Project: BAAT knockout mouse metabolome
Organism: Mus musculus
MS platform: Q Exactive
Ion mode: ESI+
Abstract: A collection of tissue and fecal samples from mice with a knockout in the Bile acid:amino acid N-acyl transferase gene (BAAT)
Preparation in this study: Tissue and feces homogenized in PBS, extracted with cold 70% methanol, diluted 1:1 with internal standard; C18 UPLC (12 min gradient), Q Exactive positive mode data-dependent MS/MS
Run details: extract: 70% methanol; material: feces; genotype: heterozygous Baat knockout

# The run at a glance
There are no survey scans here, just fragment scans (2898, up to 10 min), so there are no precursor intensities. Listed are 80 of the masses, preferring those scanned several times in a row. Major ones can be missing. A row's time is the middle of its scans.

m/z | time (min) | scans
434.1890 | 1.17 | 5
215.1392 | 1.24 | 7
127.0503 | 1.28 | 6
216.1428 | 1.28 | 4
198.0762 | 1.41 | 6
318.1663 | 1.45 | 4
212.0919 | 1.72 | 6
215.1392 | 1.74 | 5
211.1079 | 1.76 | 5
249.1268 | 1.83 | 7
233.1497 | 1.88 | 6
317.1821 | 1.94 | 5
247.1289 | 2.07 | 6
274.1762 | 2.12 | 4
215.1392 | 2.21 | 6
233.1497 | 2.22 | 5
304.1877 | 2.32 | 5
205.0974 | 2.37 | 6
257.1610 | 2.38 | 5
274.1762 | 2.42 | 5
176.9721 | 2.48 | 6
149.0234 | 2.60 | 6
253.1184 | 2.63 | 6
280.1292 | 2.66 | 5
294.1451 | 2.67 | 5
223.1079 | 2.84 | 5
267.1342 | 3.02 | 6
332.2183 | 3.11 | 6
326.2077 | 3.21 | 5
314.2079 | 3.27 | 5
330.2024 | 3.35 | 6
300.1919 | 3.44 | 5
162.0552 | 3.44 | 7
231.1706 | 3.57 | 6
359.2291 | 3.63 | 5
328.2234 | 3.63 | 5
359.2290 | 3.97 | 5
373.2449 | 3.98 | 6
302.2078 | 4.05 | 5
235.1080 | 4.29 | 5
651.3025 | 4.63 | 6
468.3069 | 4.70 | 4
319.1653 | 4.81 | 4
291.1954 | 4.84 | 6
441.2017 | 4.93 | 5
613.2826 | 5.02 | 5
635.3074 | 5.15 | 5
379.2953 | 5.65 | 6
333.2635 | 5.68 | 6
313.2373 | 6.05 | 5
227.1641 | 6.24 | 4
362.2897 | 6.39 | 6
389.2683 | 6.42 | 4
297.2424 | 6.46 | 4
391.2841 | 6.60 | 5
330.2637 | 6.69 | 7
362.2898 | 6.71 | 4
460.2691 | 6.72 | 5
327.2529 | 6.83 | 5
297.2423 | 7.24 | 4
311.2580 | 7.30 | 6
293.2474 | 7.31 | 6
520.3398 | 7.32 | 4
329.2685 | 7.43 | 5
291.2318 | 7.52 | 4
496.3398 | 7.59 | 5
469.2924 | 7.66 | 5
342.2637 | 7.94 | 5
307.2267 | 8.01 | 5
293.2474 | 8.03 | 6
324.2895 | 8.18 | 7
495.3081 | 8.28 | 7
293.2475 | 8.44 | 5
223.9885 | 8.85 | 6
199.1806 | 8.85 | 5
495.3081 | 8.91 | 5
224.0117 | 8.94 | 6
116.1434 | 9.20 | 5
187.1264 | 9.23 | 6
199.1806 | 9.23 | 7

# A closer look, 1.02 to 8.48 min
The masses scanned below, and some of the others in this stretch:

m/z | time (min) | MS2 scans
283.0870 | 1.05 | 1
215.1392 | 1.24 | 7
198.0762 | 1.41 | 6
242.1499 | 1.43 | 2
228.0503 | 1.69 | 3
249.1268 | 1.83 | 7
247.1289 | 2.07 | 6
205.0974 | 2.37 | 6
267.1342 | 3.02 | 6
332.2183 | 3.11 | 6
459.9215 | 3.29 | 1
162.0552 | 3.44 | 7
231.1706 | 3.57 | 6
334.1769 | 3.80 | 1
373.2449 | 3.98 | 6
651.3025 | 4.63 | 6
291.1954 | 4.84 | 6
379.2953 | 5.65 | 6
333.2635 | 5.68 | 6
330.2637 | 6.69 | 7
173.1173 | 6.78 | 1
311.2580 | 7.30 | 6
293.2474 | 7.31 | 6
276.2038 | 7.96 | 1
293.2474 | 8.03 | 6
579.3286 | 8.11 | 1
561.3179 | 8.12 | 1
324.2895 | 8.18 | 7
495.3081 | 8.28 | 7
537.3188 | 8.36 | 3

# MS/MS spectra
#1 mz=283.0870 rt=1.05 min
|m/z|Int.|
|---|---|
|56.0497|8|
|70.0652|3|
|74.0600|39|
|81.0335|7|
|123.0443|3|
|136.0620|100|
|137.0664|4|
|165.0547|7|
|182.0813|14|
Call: By mass alone: 81.0335 C5H5O+, 74.0600 C3H8NO+, 56.0497 C3H6N+.

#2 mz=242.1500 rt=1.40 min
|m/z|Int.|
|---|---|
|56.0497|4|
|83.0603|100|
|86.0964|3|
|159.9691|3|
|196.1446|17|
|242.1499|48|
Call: Precursor loses CH2O2 to 196.1446. Assigned product ions: 196.1446 C10H18N3O+, 83.0603 C4H7N2+. C11H20N3O3+; most likely C11H19N3O3 as [M+H]+. No structure assigned. Confidence 0.82. Likely class: Carboxylic acids and derivatives.
Ranked candidates for C11H19N3O3 [M+H]+: CC(C)CC(NC(=O)C1CCC(N)=N1)C(=O)O (in silico) (10%); CCC(C)C(NC(=O)C1CCC(N)=N1)C(=O)O (in silico) (9%); other (81%)

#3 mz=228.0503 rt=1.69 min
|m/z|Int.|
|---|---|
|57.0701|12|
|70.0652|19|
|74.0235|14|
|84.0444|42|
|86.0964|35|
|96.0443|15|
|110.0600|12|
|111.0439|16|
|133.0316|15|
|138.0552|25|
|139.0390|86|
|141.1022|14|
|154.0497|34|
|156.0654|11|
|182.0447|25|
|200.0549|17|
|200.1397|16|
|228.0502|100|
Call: Precursor loses CO to 200.0549, CH2O2 to 182.0447, C2H2O3 to 154.0497. Assigned product ions: 182.0447 C8H8NO4+, 154.0497 C7H8NO3+, 139.0390 C7H7O3+, 84.0444 C4H6NO+. Ion formula probably C9H10NO6+. Confidence 0.76.

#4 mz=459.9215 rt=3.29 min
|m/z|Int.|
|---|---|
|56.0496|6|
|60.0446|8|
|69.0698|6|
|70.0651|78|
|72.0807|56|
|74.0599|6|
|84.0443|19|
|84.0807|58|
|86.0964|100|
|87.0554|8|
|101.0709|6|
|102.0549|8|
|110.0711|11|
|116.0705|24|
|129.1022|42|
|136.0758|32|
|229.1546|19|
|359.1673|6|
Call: By mass alone: 129.1022 C6H13N2O+, 86.0964 C5H12N+, 84.0807 C5H10N+, 72.0807 C4H10N+, 70.0651 C4H8N+. Possible markers: 86.0964 (leucine or isoleucine immonium), 84.0807 (lysine or pipecolate immonium), 70.0651 (proline immonium).

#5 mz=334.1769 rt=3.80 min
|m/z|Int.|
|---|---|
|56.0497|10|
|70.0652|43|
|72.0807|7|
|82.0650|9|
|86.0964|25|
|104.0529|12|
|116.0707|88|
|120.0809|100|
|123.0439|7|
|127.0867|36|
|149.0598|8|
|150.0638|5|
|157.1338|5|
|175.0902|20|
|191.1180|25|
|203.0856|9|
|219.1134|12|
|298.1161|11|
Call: Assigned ions: 120.0809 C8H10N+, 116.0707 C5H10NO2+, 70.0652 C4H8N+. Tentatively Ala-Phe-Pro, CC(N)C(=O)NC(Cc1ccccc1)C(=O)N1CCCC1C(=O)O or a related isomer (C17H23N3O4, [M+H]+). Confidence 0.62.

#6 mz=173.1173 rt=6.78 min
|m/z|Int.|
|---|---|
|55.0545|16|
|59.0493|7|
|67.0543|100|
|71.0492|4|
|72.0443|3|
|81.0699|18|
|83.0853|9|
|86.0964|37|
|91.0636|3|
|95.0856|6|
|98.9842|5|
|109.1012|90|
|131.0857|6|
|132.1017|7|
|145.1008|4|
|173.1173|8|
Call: Precursor loses CH2O2 + H2O to 109.1012. By mass alone: 109.1012 C8H13+, 83.0853 C6H11+, 81.0699 C6H9+, 67.0543 C5H7+, 55.0545 C4H7+.

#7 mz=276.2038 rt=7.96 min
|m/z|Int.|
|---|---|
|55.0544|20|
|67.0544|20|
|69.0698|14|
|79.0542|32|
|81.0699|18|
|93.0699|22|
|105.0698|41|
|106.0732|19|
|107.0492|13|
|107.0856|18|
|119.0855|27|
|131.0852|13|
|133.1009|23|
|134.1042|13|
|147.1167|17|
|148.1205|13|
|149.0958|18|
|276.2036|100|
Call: The ion is C18H27O2+. The selected precursor is its M+1 isotope peak. Confidence 0.98.

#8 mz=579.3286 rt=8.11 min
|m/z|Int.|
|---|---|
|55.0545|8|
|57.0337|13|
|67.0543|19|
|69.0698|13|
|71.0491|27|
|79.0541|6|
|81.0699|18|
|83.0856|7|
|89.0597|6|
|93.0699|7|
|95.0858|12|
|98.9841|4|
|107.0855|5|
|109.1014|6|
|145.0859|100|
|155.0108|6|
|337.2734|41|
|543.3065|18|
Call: Precursor loses 2 H2O to 543.3065. Fragment formulas: 337.2734 C21H37O3+, 145.0859 C7H13O3+, 71.0491 C4H7O+. Ion formula probably C28H52O10P+.

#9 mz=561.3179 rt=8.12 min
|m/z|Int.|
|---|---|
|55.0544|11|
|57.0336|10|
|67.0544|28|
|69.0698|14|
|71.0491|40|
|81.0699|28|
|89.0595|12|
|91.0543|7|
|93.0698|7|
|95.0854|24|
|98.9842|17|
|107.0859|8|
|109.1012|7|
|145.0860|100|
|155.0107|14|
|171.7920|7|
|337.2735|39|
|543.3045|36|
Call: By mass alone: 145.0860 C7H13O3+, 95.0854 C7H11+, 81.0699 C6H9+, 71.0491 C4H7O+, 67.0544 C5H7+. Ranked ion formulas (unconfirmed): C30H45N2O8+, score 0.75; C33H46NaO6+, score 0.20. The first would be C30H44N2O8 as [M+H]+.

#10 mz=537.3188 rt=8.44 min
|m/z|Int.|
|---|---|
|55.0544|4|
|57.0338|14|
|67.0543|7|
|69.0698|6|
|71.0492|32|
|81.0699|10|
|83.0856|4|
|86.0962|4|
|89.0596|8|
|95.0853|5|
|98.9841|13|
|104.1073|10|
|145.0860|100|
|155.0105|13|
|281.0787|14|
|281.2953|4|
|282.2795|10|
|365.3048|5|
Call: Fragment formulas: 145.0860 C7H13O3+, 71.0492 C4H7O+, 57.0338 C3H5O+. Ion formula probably C26H50O9P+.

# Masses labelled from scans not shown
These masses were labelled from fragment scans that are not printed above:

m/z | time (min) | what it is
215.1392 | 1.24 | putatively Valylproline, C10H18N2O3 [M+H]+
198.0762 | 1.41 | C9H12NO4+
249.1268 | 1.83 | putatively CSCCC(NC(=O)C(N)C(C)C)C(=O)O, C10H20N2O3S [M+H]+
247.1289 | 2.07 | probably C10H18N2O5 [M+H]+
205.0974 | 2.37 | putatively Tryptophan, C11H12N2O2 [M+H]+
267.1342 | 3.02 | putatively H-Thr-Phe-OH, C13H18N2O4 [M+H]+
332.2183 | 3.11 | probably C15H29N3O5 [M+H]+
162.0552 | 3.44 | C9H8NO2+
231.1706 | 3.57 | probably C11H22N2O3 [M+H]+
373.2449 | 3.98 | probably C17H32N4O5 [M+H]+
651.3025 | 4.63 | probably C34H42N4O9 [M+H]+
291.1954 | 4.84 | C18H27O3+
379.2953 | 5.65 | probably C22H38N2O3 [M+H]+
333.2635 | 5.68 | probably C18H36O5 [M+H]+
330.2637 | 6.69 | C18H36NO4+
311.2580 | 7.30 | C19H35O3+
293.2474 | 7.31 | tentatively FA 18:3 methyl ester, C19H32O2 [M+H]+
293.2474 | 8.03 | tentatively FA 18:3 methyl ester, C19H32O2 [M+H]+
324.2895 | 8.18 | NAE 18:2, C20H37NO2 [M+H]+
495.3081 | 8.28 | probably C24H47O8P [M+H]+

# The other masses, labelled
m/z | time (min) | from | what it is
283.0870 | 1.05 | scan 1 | not assigned
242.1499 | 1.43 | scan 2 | probably C11H19N3O3 [M+H]+
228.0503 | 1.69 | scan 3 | tentatively C9H10NO6+
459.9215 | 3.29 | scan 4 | not assigned
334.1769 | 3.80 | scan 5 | tentatively Ala-Phe-Pro or an isomer, C17H23N3O4 [M+H]+
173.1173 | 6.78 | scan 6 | not assigned
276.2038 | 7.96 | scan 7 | perhaps an isotope peak of C18H27O2+
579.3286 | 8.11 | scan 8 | tentatively C28H52O10P+
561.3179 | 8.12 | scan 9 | not assigned
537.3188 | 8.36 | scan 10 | tentatively C26H50O9P+